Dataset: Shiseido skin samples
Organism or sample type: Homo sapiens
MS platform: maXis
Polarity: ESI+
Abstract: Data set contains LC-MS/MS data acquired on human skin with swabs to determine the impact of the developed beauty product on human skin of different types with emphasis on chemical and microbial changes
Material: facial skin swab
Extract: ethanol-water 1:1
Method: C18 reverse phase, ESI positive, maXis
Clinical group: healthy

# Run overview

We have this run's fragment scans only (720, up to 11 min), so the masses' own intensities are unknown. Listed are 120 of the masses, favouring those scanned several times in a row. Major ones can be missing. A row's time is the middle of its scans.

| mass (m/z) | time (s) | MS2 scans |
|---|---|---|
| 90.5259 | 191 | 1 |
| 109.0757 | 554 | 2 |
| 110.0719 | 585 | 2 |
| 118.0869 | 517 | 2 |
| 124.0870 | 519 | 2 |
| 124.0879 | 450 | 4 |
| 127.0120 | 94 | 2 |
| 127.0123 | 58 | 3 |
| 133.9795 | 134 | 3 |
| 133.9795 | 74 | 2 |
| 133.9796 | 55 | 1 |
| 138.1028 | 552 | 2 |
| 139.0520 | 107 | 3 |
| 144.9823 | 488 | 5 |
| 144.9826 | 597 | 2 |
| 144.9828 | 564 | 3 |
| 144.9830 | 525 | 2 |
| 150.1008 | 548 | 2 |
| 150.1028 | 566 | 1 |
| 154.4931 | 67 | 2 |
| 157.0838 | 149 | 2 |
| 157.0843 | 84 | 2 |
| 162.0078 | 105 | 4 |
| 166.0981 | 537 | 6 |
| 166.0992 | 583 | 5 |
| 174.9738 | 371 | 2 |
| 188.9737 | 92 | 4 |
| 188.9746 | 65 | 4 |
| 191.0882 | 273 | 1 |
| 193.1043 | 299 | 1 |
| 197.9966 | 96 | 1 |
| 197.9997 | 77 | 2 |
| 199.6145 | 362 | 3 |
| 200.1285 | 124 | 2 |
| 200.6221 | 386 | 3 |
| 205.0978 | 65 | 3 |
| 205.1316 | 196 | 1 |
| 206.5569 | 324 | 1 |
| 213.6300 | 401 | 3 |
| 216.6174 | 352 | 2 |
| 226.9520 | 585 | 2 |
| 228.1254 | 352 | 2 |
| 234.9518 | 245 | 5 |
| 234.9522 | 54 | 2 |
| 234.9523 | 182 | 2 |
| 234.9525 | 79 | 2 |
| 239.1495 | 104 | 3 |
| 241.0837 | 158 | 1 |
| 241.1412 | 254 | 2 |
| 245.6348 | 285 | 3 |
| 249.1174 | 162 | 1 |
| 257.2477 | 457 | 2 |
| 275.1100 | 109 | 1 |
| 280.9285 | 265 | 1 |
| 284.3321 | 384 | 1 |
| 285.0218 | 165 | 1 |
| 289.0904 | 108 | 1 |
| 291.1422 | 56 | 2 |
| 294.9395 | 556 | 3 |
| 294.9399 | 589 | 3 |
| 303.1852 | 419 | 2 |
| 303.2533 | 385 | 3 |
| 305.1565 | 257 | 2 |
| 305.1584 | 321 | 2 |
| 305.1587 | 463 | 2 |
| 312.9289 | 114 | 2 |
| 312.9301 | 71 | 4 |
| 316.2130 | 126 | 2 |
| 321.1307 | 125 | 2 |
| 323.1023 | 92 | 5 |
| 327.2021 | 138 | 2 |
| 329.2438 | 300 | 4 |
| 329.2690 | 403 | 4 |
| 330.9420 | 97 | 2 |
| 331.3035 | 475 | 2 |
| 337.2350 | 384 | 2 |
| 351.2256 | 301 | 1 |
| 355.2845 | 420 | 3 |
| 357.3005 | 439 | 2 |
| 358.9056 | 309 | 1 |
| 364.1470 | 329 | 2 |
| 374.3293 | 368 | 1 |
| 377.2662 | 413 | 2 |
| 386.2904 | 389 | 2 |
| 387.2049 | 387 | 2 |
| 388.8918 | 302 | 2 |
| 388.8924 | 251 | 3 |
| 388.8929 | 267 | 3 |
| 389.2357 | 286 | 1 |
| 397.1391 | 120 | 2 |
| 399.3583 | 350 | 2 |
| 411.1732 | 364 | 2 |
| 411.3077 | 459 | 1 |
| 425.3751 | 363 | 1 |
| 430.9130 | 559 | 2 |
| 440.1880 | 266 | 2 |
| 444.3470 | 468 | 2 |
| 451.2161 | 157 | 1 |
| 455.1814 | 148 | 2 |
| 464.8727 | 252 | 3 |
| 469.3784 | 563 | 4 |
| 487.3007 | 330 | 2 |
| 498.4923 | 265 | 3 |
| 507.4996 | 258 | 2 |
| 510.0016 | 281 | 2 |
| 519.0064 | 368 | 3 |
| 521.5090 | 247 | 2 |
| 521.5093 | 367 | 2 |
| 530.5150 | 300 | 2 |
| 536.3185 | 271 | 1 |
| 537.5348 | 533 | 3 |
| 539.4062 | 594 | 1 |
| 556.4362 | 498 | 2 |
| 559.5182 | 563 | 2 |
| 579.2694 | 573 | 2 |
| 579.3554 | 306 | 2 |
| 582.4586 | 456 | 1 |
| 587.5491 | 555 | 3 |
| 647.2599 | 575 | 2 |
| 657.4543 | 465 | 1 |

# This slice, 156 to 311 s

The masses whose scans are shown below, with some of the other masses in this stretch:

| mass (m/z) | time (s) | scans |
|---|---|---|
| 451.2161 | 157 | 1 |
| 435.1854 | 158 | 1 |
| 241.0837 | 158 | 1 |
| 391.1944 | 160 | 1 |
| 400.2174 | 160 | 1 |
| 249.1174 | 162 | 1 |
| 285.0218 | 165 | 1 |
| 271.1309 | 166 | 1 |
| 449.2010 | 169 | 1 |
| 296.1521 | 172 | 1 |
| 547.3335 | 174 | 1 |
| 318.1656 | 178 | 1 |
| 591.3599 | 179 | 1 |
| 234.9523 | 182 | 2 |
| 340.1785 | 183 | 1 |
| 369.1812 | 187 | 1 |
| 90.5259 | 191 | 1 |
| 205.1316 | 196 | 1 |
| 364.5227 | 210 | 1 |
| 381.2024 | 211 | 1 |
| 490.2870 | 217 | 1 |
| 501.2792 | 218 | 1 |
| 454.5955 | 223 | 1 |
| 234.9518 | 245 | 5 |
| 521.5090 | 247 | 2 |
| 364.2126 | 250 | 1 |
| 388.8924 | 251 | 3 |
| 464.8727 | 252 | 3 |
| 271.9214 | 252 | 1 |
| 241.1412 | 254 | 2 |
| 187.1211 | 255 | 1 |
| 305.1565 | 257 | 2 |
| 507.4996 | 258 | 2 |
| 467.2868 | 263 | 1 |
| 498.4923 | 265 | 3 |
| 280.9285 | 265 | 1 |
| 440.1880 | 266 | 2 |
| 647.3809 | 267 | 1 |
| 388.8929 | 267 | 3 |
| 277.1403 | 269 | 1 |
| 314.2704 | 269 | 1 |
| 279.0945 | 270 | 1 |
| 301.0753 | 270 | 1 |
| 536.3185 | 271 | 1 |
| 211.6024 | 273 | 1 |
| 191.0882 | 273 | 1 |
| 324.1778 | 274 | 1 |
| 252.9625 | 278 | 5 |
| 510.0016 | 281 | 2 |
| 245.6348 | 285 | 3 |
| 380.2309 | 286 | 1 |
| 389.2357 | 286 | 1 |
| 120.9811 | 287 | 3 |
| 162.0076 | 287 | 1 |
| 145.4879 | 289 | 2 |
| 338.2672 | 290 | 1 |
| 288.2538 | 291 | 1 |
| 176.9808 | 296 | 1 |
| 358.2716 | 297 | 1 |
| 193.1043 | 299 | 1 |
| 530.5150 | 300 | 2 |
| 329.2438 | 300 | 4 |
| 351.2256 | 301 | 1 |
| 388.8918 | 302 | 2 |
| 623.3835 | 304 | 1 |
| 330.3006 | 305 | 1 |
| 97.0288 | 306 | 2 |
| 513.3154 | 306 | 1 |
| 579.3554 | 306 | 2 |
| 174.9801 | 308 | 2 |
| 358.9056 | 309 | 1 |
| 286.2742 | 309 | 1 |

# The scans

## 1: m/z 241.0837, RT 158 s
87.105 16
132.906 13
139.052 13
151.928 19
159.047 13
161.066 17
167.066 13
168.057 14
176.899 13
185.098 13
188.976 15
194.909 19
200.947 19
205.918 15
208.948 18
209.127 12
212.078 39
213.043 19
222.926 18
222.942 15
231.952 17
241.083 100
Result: Tentative composition C13H14NaO3+. This ion alone may not settle the call. Much of the strong signal is not assigned to this ion.

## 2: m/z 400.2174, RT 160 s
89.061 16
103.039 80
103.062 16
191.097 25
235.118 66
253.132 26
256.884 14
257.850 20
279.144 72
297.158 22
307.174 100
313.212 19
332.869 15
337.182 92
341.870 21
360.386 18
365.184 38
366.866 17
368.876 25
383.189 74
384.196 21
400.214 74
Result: Precursor loses NH3 to 383.189. Fragments with one fitting formula: 89.061 C4H9O2+. Candidate ion formulas, none certain: C16H34NO10+ 0.38. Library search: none.

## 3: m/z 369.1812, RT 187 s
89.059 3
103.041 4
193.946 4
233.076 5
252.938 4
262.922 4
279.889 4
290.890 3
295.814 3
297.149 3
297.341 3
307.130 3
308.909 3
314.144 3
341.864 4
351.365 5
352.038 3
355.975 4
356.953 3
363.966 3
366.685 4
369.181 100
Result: Tentative composition C21H25N2O4+.

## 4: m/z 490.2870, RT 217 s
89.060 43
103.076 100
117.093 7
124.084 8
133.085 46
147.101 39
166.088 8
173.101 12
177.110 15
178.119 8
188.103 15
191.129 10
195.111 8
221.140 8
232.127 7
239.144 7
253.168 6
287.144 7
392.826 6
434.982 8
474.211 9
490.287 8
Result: Fragments with one fitting formula: 117.093 C6H13O2+, 89.060 C4H9O2+. Formula: undetermined. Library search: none.

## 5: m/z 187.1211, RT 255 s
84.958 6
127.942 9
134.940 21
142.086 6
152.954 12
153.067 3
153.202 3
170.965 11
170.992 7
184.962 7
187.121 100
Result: The ion is C10H16N2Na+. This ion alone may not settle the call.

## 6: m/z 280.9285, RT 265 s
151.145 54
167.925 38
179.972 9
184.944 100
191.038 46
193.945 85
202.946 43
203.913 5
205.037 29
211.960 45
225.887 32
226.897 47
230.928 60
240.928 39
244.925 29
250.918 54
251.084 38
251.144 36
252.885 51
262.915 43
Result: Precursor loses CH2O to 250.918, 3 H2O to 226.897. Formula: undetermined. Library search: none.

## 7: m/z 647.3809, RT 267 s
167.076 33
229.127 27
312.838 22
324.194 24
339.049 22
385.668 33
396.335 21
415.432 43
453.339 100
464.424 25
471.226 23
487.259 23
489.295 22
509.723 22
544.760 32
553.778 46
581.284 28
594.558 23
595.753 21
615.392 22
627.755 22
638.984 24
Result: The ion is C36H55O10+. This scan alone may not settle the call. Much of the strong signal is not assigned to this ion.

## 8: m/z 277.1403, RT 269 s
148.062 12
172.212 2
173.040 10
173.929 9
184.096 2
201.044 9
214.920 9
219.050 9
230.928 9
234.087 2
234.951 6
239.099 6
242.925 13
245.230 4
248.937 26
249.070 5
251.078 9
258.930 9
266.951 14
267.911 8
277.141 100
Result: The ion is C14H22NaO4+. This ion alone may not settle the call.

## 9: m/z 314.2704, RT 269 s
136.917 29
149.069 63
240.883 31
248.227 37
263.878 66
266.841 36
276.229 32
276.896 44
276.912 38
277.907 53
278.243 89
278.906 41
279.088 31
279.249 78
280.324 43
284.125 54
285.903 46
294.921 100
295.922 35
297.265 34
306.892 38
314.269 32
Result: Tentative composition C18H36NO3+. This scan alone may not settle the call. Much of the strong signal is not assigned to this ion.

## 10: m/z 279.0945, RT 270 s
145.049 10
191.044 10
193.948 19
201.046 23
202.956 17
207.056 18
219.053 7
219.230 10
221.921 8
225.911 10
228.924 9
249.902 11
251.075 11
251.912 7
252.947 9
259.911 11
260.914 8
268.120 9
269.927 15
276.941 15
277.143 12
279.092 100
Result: Tentative composition C18H16OP+. This scan alone may not settle the call. Much of the strong signal is not assigned to this ion.

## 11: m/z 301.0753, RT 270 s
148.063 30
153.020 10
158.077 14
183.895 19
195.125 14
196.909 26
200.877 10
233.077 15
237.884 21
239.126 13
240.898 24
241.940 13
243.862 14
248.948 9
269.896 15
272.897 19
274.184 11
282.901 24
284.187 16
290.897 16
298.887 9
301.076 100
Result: Tentative composition C18H15NaOP+. This ion alone may not settle the call. Much of the strong signal is not assigned to this ion.

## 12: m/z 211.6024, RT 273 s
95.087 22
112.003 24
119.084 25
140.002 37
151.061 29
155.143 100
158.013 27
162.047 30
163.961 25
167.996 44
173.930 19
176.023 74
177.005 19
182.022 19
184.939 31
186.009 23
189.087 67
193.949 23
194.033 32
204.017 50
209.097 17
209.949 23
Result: Formula: undetermined. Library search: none.

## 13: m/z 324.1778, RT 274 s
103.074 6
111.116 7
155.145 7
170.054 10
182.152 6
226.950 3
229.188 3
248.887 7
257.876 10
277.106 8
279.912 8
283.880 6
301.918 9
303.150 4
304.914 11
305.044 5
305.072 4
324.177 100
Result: Tentative composition C15H27NNaO5+. This ion alone may not settle the call.

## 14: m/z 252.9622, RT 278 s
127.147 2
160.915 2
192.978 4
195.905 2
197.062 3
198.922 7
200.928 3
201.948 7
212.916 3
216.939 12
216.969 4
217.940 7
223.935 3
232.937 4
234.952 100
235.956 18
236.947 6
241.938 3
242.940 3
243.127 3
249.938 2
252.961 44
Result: Likely inorganic or metal-containing ion. Estimated probability 0.80.

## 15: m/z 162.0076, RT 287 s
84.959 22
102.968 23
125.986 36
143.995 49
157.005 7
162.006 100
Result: Likely inorganic or metal-containing ion. Estimated probability 0.80.

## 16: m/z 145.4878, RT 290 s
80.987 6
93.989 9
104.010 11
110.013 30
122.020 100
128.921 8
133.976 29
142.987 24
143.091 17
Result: Likely inorganic or metal-containing ion. This scan alone may not settle the call. Estimated probability 0.63.

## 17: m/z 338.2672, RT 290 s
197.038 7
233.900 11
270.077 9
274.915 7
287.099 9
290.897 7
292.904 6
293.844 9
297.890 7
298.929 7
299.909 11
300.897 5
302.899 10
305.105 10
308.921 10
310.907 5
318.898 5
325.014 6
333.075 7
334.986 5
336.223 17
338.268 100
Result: Tentative composition C18H37NNaO3+. This ion alone may not settle the call.

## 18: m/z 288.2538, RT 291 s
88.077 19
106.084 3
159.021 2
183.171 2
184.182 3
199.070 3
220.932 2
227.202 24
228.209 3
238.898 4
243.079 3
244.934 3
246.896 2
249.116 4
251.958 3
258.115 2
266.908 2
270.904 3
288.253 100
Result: Likely Lauryl diethanolamide, CCCCCCCCCCCC(=O)N(CCO)CCO or a close isomer (C16H33NO3, [M+H]+). This scan alone may not settle the call. Estimated probability 0.74.
Fragment ions:
288.253: C16H34NO3+ (precursor)
227.202: C14H27O2+ loss of C2H7NO
88.077: C4H10NO+
Structure candidates for C16H33NO3 [M+H]+, most likely first:
Lauryl diethanolamide, CCCCCCCCCCCC(=O)N(CCO)CCO 0.35
not listed 0.65

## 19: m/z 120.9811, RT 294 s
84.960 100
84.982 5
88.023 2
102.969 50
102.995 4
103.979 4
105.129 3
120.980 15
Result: Likely inorganic or metal-containing ion. This scan alone may not settle the call. Estimated probability 0.60.

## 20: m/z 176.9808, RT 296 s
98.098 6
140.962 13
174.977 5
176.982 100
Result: Likely inorganic or metal-containing ion. This scan alone may not settle the call. Estimated probability 0.76.

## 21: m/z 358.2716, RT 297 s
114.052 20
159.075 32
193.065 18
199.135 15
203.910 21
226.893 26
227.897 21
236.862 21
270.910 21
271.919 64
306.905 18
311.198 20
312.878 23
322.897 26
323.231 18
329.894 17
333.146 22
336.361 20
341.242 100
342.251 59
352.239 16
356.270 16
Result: Tentative composition C18H36N3O4+. This scan alone may not settle the call. Much of the strong signal is not assigned to this ion.

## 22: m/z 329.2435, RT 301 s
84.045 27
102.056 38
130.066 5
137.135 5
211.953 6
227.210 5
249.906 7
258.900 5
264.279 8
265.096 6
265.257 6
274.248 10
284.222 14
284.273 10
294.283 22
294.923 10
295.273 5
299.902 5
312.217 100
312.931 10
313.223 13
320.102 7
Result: Tentative composition C17H33N2O4+. Estimated probability 0.56.
Fragment ions:
312.217: C17H30NO4+ loss of NH3
284.222: C16H30NO3+ loss of CH3NO
227.210: C13H27N2O+ loss of C4H6O3
130.066: C9H8N+
102.056: C4H8NO2+
84.045: C4H6NO+

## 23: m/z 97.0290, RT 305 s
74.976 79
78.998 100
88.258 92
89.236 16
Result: Tentative composition C5H5O2+. This scan alone may not settle the call.

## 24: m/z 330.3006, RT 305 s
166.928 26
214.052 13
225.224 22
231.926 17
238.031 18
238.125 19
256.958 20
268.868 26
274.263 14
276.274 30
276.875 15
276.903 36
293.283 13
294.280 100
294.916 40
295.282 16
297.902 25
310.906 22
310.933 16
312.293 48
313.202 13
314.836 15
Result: Tentative composition C19H40NO3+. Much of the strong signal is not assigned to this ion.

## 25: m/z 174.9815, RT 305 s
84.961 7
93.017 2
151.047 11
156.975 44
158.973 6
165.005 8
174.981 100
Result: Likely inorganic or metal-containing ion. This scan alone may not settle the call. Estimated probability 0.74.

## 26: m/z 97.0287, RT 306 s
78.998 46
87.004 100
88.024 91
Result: Tentative composition C5H5O2+. This scan alone may not settle the call. Much of the strong signal is not assigned to this ion.

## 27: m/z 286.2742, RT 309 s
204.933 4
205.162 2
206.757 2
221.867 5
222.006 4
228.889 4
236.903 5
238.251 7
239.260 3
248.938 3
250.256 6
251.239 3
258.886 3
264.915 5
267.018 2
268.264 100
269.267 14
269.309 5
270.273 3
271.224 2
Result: Ion C17H36NO2+, likely [M+H]+ of C17H35NO2; structure open. This scan alone may not settle the call. Estimated probability 0.87.
Fragment ions:
268.264: C17H34NO+ loss of H2O
250.256: C17H32N+ loss of 2 H2O
238.251: C16H32N+ loss of CH4O2

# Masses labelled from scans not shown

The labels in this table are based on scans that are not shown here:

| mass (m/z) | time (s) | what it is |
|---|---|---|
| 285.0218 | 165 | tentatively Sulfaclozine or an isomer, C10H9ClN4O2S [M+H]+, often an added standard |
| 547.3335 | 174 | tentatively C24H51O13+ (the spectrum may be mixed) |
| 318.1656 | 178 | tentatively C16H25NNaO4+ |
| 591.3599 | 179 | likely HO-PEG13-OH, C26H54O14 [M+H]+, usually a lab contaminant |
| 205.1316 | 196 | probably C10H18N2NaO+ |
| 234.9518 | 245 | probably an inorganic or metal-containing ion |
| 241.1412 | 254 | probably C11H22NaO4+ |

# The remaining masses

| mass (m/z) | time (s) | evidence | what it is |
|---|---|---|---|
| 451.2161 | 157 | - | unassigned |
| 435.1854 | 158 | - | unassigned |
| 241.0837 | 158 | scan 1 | tentatively C13H14NaO3+ (the spectrum may be mixed) |
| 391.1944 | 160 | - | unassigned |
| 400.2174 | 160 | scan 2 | unassigned |
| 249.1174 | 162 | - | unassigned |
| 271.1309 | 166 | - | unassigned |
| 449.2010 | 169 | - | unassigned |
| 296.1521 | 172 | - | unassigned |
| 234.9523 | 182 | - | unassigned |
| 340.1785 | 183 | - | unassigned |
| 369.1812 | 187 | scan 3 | tentatively C21H25N2O4+ |
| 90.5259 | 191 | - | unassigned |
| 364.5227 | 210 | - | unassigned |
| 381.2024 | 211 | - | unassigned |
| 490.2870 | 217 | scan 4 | unassigned |
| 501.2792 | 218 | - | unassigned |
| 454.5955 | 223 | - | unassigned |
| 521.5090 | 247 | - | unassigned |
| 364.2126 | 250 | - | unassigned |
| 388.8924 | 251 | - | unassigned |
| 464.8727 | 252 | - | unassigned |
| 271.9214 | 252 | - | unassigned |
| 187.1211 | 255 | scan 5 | probably C10H16N2Na+ |
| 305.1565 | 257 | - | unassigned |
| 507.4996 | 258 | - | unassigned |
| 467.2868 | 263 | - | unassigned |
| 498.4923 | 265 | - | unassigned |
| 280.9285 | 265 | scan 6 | unassigned |
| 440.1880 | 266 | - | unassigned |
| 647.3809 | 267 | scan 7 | probably C36H55O10+ (the spectrum may be mixed) |
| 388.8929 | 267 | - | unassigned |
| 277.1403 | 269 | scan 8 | probably C14H22NaO4+ |
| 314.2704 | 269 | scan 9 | tentatively C18H36NO3+ (the spectrum may be mixed) |
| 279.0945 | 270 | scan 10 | tentatively C18H16OP+ (the spectrum may be mixed) |
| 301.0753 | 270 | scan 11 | tentatively C18H15NaOP+ (the spectrum may be mixed) |
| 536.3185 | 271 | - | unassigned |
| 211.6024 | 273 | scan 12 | unassigned |
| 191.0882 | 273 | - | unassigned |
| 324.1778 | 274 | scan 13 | tentatively C15H27NNaO5+ |
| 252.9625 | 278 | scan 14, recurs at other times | probably an inorganic or metal-containing ion (perhaps background, or a peak's tail) |
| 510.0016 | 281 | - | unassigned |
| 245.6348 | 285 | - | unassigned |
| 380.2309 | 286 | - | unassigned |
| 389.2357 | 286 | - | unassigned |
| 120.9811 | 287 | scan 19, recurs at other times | probably an inorganic or metal-containing ion (perhaps background, or a peak's tail) |
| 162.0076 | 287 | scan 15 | probably an inorganic or metal-containing ion |
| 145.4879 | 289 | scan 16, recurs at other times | probably an inorganic or metal-containing ion (perhaps background, or a peak's tail) |
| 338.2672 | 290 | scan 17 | tentatively C18H37NNaO3+ |
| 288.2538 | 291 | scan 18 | likely Lauryl diethanolamide or an isomer, C16H33NO3 [M+H]+, usually a lab contaminant |
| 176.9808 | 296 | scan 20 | probably an inorganic or metal-containing ion |
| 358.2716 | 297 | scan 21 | tentatively C18H36N3O4+ (the spectrum may be mixed) |
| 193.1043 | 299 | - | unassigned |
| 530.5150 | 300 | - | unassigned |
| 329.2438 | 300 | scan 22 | tentatively C17H33N2O4+ |
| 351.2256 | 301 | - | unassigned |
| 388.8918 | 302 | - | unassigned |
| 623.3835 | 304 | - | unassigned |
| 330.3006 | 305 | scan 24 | tentatively C19H40NO3+ (the spectrum may be mixed) |
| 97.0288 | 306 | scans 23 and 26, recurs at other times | tentatively C5H5O2+ (perhaps background, or a peak's tail) |
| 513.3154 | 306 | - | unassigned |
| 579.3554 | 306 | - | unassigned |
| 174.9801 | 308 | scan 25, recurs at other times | probably an inorganic or metal-containing ion (perhaps background, or a peak's tail) |
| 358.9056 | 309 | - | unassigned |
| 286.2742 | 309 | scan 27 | probably C17H35NO2 [M+H]+ |